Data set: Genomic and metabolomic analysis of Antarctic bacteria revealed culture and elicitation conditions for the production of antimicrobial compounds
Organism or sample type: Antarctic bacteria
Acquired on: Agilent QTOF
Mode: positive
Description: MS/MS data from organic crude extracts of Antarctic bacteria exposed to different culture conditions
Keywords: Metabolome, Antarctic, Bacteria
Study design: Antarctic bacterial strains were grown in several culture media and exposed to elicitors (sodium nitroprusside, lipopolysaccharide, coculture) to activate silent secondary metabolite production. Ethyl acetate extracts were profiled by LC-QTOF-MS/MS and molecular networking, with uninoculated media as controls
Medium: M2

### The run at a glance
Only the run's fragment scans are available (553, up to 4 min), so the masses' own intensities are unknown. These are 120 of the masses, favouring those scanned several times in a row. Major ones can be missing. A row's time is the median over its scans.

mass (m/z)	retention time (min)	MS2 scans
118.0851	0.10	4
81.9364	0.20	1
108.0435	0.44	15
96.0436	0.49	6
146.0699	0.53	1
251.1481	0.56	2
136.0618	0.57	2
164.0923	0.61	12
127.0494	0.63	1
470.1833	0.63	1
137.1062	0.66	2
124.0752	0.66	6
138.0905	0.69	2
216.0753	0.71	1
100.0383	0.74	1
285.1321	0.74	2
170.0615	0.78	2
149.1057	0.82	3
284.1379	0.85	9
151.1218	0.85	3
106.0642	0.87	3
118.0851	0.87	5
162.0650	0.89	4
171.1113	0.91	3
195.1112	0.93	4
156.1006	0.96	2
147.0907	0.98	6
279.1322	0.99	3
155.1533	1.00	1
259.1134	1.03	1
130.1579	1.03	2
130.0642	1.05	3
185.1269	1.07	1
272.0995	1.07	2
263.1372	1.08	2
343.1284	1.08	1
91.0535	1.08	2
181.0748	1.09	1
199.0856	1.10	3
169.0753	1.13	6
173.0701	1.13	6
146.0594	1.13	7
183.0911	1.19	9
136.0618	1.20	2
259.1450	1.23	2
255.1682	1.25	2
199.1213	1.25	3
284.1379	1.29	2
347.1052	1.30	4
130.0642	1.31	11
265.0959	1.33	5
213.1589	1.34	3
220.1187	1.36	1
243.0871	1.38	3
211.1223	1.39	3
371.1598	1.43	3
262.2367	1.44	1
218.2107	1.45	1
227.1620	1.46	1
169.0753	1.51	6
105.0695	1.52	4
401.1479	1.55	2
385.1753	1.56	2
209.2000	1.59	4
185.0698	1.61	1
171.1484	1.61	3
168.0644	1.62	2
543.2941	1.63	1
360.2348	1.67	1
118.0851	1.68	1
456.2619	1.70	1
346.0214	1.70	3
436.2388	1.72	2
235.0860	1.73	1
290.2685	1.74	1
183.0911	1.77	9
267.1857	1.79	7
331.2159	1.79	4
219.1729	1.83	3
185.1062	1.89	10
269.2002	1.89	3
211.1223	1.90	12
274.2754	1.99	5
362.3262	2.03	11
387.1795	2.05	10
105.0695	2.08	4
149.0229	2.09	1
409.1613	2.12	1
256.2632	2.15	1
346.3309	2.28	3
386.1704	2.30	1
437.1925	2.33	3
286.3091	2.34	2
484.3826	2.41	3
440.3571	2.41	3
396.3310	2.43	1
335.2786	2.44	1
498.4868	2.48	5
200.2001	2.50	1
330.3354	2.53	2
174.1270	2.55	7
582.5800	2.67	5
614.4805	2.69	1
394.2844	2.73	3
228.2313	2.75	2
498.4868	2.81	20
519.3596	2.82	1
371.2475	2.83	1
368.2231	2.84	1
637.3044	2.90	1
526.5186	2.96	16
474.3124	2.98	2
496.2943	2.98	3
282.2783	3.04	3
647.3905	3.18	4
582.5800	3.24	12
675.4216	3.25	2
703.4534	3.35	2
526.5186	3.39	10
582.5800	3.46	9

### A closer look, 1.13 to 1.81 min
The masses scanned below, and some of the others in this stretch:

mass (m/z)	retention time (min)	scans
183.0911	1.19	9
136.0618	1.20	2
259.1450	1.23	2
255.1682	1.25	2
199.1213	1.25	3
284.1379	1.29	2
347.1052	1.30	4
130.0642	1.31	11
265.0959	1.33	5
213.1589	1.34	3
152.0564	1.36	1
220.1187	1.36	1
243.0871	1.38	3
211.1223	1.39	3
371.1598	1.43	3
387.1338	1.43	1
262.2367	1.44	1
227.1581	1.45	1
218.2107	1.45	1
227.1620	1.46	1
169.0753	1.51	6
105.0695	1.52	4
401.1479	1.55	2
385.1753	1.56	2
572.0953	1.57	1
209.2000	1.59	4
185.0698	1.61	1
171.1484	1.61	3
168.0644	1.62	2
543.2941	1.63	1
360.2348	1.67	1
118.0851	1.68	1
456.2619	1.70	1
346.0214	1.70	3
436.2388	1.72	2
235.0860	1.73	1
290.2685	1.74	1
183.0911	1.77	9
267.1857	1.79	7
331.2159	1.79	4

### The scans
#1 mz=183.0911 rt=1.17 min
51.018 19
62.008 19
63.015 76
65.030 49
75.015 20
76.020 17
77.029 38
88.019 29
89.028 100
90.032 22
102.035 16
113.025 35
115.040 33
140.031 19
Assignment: Best ion formula, uncertain: C12H11N2+. A better scan would help confirm this. Much of the strong signal is not assigned to this ion.

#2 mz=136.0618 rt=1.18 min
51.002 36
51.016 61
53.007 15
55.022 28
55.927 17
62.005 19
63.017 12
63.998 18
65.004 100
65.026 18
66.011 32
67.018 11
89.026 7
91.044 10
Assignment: Best ion formula, uncertain: C5H6N5+. A better scan would help confirm this. Much of the strong signal is not assigned to this ion.

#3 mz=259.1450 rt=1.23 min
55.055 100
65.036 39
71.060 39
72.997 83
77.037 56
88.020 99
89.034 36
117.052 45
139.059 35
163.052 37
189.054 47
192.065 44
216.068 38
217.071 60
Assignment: Small ions: 71.060 C3H7N2+, 55.055 C4H7+.

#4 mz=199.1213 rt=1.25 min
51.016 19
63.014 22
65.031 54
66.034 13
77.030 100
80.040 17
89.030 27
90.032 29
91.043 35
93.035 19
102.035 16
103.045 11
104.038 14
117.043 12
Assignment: Ion formula C13H15N2+; adduct and structure open. A better scan would help confirm this. Much of the strong signal is not assigned to this ion.

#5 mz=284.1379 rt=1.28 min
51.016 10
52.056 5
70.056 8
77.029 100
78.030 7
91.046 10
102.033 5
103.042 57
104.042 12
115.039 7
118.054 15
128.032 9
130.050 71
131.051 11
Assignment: Ion formula C16H18N3O2+; adduct and structure open. A better scan would help confirm this. Much of the strong signal is not assigned to this ion.

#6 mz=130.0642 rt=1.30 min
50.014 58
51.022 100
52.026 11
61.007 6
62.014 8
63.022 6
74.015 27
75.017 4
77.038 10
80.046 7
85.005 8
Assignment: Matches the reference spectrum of Quinoline. Formula C9H7N, ion [M+H]+, structure c1ccc2ccccc2n1. Class: Organoheterocyclic compounds > Quinolines and derivatives.
Peak assignments: m/z 51.022 C4H3+ (loss of C5H5N); m/z 63.022 C5H3+ (loss of C4H5N); m/z 77.038 C6H5+ phenyl

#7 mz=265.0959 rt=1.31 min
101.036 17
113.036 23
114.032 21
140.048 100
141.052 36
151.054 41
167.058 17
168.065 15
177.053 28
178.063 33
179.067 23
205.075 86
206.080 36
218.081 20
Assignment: C16H13N2O2+; most likely C16H12N2O2 as [M+H]+. No structure assigned.
Ranked candidates for C16H12N2O2 [M+H]+: Perlolyrine, OCc1ccc(-c2nccc3c2[nH]c2ccccc23)o1: 21%; 2-(1H-indolizino[8,7-b]indol-2-yl)acetic acid, O=C(O)CC1=Cn2ccc3c4ccccc4nc-3c2C1: 7%; [2-(9H-pyrido[3,4-b]indol-1-yl)furan-3-yl]methanol, OCc1ccoc1-c1nccc2c1[nH]c1ccccc12: 3%; not listed: 69%
Peak assignments: m/z 113.036 C4H5N2O2+ (loss of C12H8); m/z 140.048 C10H6N+ (loss of C6H7NO2); m/z 151.054 C12H7+ (loss of C4H6N2O2); m/z 178.063 C13H8N+ (loss of C3H5NO2); m/z 205.075 C14H9N2+ (loss of C2H4O2)

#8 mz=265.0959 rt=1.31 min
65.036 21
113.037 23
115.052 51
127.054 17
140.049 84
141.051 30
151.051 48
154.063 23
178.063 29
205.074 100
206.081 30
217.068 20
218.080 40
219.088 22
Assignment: Best ion formula, uncertain: C16H13N2O2+. A better scan would help confirm this.

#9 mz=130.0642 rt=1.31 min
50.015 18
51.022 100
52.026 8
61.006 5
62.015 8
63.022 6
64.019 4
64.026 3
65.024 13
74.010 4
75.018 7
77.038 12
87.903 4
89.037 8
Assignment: Tentative: Quinoline (C9H7N, [M+H]+), c1ccc2ncccc2c1, or a close isomer. (Organoheterocyclic compounds / Quinolines and derivatives).
Peak assignments: m/z 51.022 C4H3+ (loss of C5H5N); m/z 63.022 C5H3+ (loss of C4H5N); m/z 77.038 C6H5+ (loss of C3H3N)

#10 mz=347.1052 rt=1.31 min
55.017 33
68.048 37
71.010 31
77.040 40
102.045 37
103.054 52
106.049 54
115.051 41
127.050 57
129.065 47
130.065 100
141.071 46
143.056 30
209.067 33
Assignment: Small ions: 106.049 C3H8NO3+, 55.017 C3H3O+.

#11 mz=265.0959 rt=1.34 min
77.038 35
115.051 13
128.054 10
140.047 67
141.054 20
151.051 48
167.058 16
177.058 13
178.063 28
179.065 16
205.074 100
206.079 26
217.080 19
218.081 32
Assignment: C16H13N2O2+; most likely C16H12N2O2 as [M+H]+. No structure assigned.
Ranked candidates for C16H12N2O2 [M+H]+: Perlolyrine, OCc1ccc(-c2nccc3c2[nH]c2ccccc23)o1: 21%; 2-(1H-indolizino[8,7-b]indol-2-yl)acetic acid, O=C(O)CC1=Cn2ccc3c4ccccc4nc-3c2C1: 7%; [2-(9H-pyrido[3,4-b]indol-1-yl)furan-3-yl]methanol, OCc1ccoc1-c1nccc2c1[nH]c1ccccc12: 3%; not listed: 69%
Peak assignments: m/z 77.038 C6H5+ (loss of C10H8N2O2); m/z 115.051 C4H7N2O2+ (loss of C12H6); m/z 151.051 C7H7N2O2+ (loss of C9H6); m/z 178.063 C13H8N+ (loss of C3H5NO2); m/z 205.074 C14H9N2+ (loss of C2H4O2)

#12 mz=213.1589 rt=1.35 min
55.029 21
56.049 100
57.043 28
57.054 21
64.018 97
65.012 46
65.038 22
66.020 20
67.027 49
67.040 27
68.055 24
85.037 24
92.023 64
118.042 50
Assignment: C11H21N2O2+; most likely C11H20N2O2 as [M+H]+. No structure assigned. A better scan would help confirm this.
Ranked candidates for C11H20N2O2 [M+H]+: 3,6-diethoxy-2-propan-2-yl-2,5-dihydropyrazine, CCOC1=NC(C(C)C)C(OCC)=NC1: 11%; not listed: 89%
Peak assignments: m/z 55.029 C2H3N2+ (loss of C9H18O2); m/z 56.049 C3H6N+ (loss of C8H15NO2); m/z 57.043 C2H5N2+ (loss of C9H16O2); m/z 64.018 C4H2N+; m/z 65.012 C3HN2+; m/z 65.038 C5H5+ (loss of C6H16N2O2)

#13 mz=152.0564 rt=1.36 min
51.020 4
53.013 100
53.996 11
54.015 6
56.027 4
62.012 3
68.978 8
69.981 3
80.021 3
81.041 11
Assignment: Ion formula C5H6N5O+; adduct and structure open. A better scan would help confirm this.
Peak assignments: m/z 53.013 C2HN2+ (loss of C3H5N3O); m/z 53.996 C2NO+ (loss of C3H6N4)

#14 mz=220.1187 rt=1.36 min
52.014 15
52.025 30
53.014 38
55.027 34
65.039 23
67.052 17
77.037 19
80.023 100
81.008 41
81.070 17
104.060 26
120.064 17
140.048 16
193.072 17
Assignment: Best ion formula, uncertain: C10H14N5O+. A better scan would help confirm this.
Peak assignments: m/z 53.014 C2HN2+ (loss of C8H13N3O); m/z 65.039 C5H5+ (loss of C5H9N5O); m/z 77.037 C6H5+ (loss of C4H9N5O); m/z 80.023 C3H2N3+ (loss of C7H12N2O); m/z 81.008 C3HN2O+ (loss of C7H13N3); m/z 81.070 C6H9+ (loss of C4H5N5O)

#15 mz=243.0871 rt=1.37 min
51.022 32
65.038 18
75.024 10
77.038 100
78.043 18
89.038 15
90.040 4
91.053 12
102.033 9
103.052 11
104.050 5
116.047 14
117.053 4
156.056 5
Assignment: Formula C12H10N4O2, ion [M+H]+. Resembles lumichrome (Cc1cc2nc3[nH]c(=O)[nH]c(=O)c3nc2cc1C) but not peak for peak; possibly an isomer. Compound class: Organoheterocyclic compounds > Pteridines and derivatives.
Peak assignments: m/z 51.022 C4H3+ (loss of C8H8N4O2); m/z 65.038 C5H5+ (loss of C7H6N4O2); m/z 77.038 C6H5+ (loss of C6H6N4O2); m/z 89.038 C7H5+ (loss of C5H6N4O2); m/z 91.053 C7H7+ (loss of C5H4N4O2); m/z 102.033 C7H4N+ (loss of C5H7N3O2); m/z 103.052 C8H7+ (loss of C4H4N4O2); m/z 104.050 C7H6N+ (loss of C5H5N3O2); m/z 116.047 C3H6N3O2+ (loss of C9H5N); m/z 156.056 C9H6N3+ (loss of C3H5NO2)

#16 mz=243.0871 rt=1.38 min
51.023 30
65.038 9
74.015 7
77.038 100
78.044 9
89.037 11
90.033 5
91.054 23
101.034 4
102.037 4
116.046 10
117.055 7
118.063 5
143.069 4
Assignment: C12H10N4O2, [M+H]+: lumichrome or an isomer (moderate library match). Cc1cc2nc3[nH]c(=O)[nH]c(=O)c3nc2cc1C. Compound class: Pteridines and derivatives.
Peak assignments: m/z 51.023 C4H3+ (loss of C8H8N4O2); m/z 65.038 C5H5+ (loss of C7H6N4O2); m/z 77.038 C6H5+ (loss of C6H6N4O2); m/z 89.037 C7H5+ (loss of C5H6N4O2); m/z 90.033 C6H4N+ (loss of C6H7N3O2); m/z 91.054 C7H7+ (loss of C5H4N4O2); m/z 101.034 C3H5N2O2+ (loss of C9H6N2); m/z 116.046 C3H6N3O2+ (loss of C9H5N)

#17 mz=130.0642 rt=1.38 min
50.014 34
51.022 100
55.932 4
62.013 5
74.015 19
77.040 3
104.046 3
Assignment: Level 2: Quinoline | C9H7N | [M+H]+ | c1ccc2ncccc2c1 Stereochemistry is not determined. Class: Organoheterocyclic compounds > Quinolines and derivatives.
Peak assignments: m/z 51.022 C4H3+ (loss of C5H5N); m/z 77.040 C6H5+ phenyl

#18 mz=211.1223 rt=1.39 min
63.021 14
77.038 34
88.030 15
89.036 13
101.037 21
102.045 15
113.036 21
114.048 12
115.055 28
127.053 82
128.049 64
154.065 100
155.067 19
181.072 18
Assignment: C14H15N2+; most likely C14H14N2 as [M+H]+. No structure assigned.
Ranked candidates for C14H14N2 [M+H]+: 1-propyl-9H-pyrido[3,4-b]indole, CCCc1nccc2c1[nH]c1ccccc12: 41%; not listed: 59%
Peak assignments: m/z 77.038 C6H5+ (loss of C8H10N2); m/z 101.037 C8H5+ (loss of C6H10N2); m/z 115.055 C9H7+ (loss of C5H8N2); m/z 127.053 C10H7+ (loss of C4H8N2); m/z 128.049 C9H6N+ (loss of C5H9N); m/z 154.065 C11H8N+ (loss of C3H7N)

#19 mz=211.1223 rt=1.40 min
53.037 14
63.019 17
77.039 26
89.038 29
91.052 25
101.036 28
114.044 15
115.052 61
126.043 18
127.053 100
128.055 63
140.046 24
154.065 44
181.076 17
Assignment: C14H15N2+; most likely C14H14N2 as [M+H]+. No structure assigned.
Ranked candidates for C14H14N2 [M+H]+: 1-propyl-9H-pyrido[3,4-b]indole, CCCc1nccc2c1[nH]c1ccccc12: 41%; not listed: 59%
Peak assignments: m/z 53.037 C4H5+ (loss of C10H10N2); m/z 77.039 C6H5+ (loss of C8H10N2); m/z 89.038 C7H5+ (loss of C7H10N2); m/z 91.052 C7H7+ (loss of C7H8N2); m/z 127.053 C10H7+ (loss of C4H8N2); m/z 154.065 C11H8N+ (loss of C3H7N); m/z 181.076 C12H9N2+ (loss of C2H6)

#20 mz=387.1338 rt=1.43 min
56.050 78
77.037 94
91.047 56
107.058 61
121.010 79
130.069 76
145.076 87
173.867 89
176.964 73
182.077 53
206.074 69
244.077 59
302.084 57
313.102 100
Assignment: Small ions: 56.050 C3H6N+.

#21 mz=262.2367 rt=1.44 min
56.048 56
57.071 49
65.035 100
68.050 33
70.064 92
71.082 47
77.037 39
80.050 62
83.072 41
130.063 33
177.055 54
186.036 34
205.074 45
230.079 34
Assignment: Ion formula C14H32NO3+; adduct and structure open. A better scan would help confirm this. Much of the strong signal is not assigned to this ion.

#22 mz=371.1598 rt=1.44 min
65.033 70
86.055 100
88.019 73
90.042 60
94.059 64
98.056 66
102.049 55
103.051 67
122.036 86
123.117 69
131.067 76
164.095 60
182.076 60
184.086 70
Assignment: Small ions: 123.117 C9H15+.

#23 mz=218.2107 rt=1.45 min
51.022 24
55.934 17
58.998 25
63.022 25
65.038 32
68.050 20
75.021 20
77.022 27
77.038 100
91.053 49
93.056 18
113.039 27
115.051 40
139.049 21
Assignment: Best ion formula, uncertain: C12H28NO2+. A better scan would help confirm this.

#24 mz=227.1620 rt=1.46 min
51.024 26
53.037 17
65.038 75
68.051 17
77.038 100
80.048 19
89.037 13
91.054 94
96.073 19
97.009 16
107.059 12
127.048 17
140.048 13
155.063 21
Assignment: Unassigned.

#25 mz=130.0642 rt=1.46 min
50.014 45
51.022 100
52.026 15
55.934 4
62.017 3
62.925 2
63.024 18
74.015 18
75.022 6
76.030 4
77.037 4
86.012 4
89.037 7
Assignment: Level 2: Quinoline | C9H7N | [M+H]+ | c1cccc2ncccc12 Stereochemistry is not determined. Class: Quinolines and derivatives.
Peak assignments: m/z 51.022 C4H3+ (loss of C5H5N); m/z 63.024 C5H3+ (loss of C4H5N)

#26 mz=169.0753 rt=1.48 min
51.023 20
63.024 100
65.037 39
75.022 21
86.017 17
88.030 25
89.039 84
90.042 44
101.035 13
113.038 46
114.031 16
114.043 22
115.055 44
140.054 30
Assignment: [M+H]+ of C11H8N2; best candidate, uncertain: Norharman, c1ccc2c(c1)[nH]c1cnccc12.
Ranked candidates for C11H8N2 [M+H]+: Norharman, c1ccc2c(c1)[nH]c1cnccc12: 51%; C1=Cc2c[nH]c3cccc(c23)C=N1: 4%; not listed: 45%
Peak assignments: m/z 51.023 C4H3+ (loss of C7H6N2); m/z 63.024 C5H3+ (loss of C6H6N2); m/z 65.037 C5H5+ (loss of C6H4N2); m/z 89.039 C7H5+ (loss of C4H4N2); m/z 113.038 C9H5+ (loss of C2H4N2); m/z 115.055 C9H7+ (loss of C2H2N2)

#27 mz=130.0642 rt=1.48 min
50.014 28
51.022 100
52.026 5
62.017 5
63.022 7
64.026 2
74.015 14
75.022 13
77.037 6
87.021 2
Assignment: [M+H]+, C9H7N, c1ccc2ncccc2c1, Quinoline [level 2]. Class: Quinolines and derivatives.
Peak assignments: m/z 51.022 C4H3+ (loss of C5H5N); m/z 63.022 C5H3+ (loss of C4H5N); m/z 77.037 C6H5+ phenyl

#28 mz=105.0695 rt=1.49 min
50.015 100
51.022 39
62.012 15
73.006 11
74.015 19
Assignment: Ion formula C8H9+; adduct and structure open.
Peak assignments: m/z 51.022 C4H3+ (loss of C4H6)

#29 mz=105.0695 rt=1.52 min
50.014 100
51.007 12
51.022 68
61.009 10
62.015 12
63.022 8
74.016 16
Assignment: Ion formula C8H9+; adduct and structure open.
Peak assignments: m/z 51.022 C4H3+ (loss of C4H6); m/z 63.022 C5H3+ (loss of C3H6)

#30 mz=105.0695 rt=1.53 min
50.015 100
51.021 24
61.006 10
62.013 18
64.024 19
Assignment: Ion formula C8H9+; adduct and structure open.
Peak assignments: m/z 51.021 C4H3+ (loss of C4H6)

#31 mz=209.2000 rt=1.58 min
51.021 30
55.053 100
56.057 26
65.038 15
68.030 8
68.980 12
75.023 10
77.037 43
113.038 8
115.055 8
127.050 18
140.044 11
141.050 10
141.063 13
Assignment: Ion formula C13H25N2+; adduct and structure open. A better scan would help confirm this.
Ranked candidates for C13H24N2 [M+H]+: N,N'-dicyclohexylmethanimidamide, C(=NC1CCCCC1)NC1CCCCC1: 13%; not listed: 87%
Peak assignments: m/z 51.021 C4H3+ (loss of C9H22N2); m/z 55.053 C4H7+ (loss of C9H18N2); m/z 65.038 C5H5+ (loss of C8H20N2); m/z 77.037 C6H5+

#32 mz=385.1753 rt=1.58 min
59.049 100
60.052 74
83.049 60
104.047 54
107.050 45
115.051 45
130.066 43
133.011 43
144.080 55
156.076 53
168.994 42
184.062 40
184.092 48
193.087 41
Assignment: Best ion formula, uncertain: C21H25N2O5+. Another ion of the same compound would help confirm this.
Peak assignments: m/z 59.049 C3H7O+; m/z 83.049 C5H7O+; m/z 107.050 C7H7O+; m/z 130.066 C9H8N+; m/z 144.080 C10H10N+; m/z 193.087 C11H13O3+ (loss of C10H12N2O2)

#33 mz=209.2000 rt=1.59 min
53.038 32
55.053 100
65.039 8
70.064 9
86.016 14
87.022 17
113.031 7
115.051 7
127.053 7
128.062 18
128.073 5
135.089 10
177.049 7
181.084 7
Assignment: Ion formula C13H25N2+; adduct and structure open.
Ranked candidates for C13H24N2 [M+H]+: N,N'-dicyclohexylmethanimidamide, C(=NC1CCCCC1)NC1CCCCC1: 11%; not listed: 89%
Peak assignments: m/z 53.038 C4H5+ (loss of C9H20N2); m/z 55.053 C4H7+ (loss of C9H18N2); m/z 65.039 C5H5+ (loss of C8H20N2); m/z 70.064 C4H8N+ (loss of C9H17N)

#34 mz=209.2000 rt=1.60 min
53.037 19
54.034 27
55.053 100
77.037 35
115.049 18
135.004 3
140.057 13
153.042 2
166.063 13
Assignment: Ion formula C13H25N2+; adduct and structure open.
Peak assignments: m/z 53.037 C4H5+ (loss of C9H20N2); m/z 54.034 C3H4N+ (loss of C10H21N); m/z 55.053 C4H7+ (loss of C9H18N2); m/z 77.037 C6H5+

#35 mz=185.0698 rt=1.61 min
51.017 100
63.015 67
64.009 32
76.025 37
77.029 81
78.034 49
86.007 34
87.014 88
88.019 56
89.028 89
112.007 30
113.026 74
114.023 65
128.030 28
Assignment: Ion formula C11H9N2O+; adduct and structure open. A better scan would help confirm this. Much of the strong signal is not assigned to this ion.

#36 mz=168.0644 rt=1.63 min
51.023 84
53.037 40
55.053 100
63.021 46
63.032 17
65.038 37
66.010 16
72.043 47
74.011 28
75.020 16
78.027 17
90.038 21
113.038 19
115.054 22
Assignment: Ion formula C8H10NO3+; adduct and structure open. A better scan would help confirm this.
Peak assignments: m/z 51.023 C4H3+ (loss of C4H7NO3); m/z 53.037 C4H5+ (loss of C4H5NO3); m/z 55.053 C4H7+ (loss of C4H3NO3); m/z 65.038 C5H5+ (loss of C3H5NO3); m/z 72.043 C3H6NO+ (loss of C5H4O2)

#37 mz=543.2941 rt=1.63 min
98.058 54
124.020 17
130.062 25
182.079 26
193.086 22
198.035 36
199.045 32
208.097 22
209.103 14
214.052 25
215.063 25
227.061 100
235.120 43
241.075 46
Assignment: Unknown.

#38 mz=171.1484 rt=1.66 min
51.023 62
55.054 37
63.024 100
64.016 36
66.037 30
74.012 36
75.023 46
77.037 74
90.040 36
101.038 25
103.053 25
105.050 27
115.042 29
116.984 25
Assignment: C9H19N2O+; most likely C9H18N2O as [M+H]+. No structure assigned. A better scan would help confirm this.
Peak assignments: m/z 51.023 C4H3+; m/z 55.054 C4H7+ (loss of C5H12N2O); m/z 63.024 C5H3+; m/z 77.037 C6H5+

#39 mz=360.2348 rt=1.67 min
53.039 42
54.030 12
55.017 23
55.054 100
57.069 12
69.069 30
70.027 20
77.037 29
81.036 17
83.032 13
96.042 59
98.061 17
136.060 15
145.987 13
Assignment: Small ions: 98.061 C5H8NO+, 70.027 C3H4NO+, 69.069 C5H9+, 57.069 C4H9+, 55.054 C4H7+, 55.017 C3H3O+, 53.039 C4H5+.

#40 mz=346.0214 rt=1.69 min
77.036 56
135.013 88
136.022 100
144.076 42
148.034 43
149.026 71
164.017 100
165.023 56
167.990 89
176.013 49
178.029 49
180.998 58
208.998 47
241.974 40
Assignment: Unknown.

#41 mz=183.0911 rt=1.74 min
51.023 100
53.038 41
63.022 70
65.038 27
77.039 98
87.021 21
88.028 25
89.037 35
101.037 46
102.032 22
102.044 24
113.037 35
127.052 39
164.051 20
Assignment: C12H11N2+; most likely C12H10N2 as [M+H]+. No structure assigned.
Ranked candidates for C12H10N2 [M+H]+: 5,10-dihydrophenazine, c1ccc2c(c1)Nc1ccccc1N2: 7%; 9H-carbazol-3-amine, Nc1ccc2[nH]c3ccccc3c2c1: 5%; not listed: 88%
Peak assignments: m/z 51.023 C4H3+ (loss of C8H8N2); m/z 53.038 C4H5+ (loss of C8H6N2); m/z 63.022 C5H3+ (loss of C7H8N2); m/z 65.038 C5H5+ (loss of C7H6N2); m/z 77.039 C6H5+ (loss of C6H6N2); m/z 89.037 C7H5+ (loss of C5H6N2); m/z 101.037 C8H5+ (loss of C4H6N2); m/z 102.032 C7H4N+ (loss of C5H7N); m/z 113.037 C9H5+ (loss of C3H6N2); m/z 127.052 C10H7+ (loss of C2H4N2)

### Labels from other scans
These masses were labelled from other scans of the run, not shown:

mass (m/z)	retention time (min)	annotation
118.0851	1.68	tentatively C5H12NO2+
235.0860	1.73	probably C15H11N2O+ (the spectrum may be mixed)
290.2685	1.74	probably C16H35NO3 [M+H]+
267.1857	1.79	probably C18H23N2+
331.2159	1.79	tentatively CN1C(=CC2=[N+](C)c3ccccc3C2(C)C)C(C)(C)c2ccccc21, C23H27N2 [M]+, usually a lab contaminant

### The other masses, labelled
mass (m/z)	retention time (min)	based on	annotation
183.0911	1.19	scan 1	tentatively C12H11N2+ (the spectrum may be mixed)
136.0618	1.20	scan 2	tentatively C5H6N5+ (the spectrum may be mixed)
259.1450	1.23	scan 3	unlabelled
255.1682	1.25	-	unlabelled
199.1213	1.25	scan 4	probably C13H15N2+ (the spectrum may be mixed)
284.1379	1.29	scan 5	probably C16H18N3O2+ (the spectrum may be mixed)
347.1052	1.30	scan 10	unlabelled
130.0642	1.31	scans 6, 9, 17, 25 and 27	putatively Quinoline, C9H7N [M+H]+
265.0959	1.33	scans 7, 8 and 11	probably C16H12N2O2 [M+H]+
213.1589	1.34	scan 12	probably C11H20N2O2 [M+H]+
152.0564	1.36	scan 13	probably C5H6N5O+
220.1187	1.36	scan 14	tentatively C10H14N5O+
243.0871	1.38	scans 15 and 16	tentatively lumichrome or an isomer, C12H10N4O2 [M+H]+
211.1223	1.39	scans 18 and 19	probably C14H14N2 [M+H]+
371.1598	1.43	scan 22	unlabelled
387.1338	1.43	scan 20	unlabelled
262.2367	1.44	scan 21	probably C14H32NO3+ (the spectrum may be mixed)
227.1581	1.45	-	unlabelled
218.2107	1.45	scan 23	tentatively C12H28NO2+
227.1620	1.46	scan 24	unlabelled
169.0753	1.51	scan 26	tentatively Norharman, C11H8N2 [M+H]+
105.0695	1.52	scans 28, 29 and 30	C8H9+
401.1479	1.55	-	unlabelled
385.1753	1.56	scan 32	tentatively C21H25N2O5+
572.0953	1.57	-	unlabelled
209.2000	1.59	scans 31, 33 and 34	probably C13H25N2+
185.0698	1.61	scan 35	probably C11H9N2O+ (the spectrum may be mixed)
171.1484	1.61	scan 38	probably C9H18N2O [M+H]+
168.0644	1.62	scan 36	probably C8H10NO3+
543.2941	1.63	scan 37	unlabelled
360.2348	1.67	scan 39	unlabelled
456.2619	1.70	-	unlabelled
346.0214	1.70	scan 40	unlabelled
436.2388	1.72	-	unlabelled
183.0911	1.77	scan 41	probably C12H10N2 [M+H]+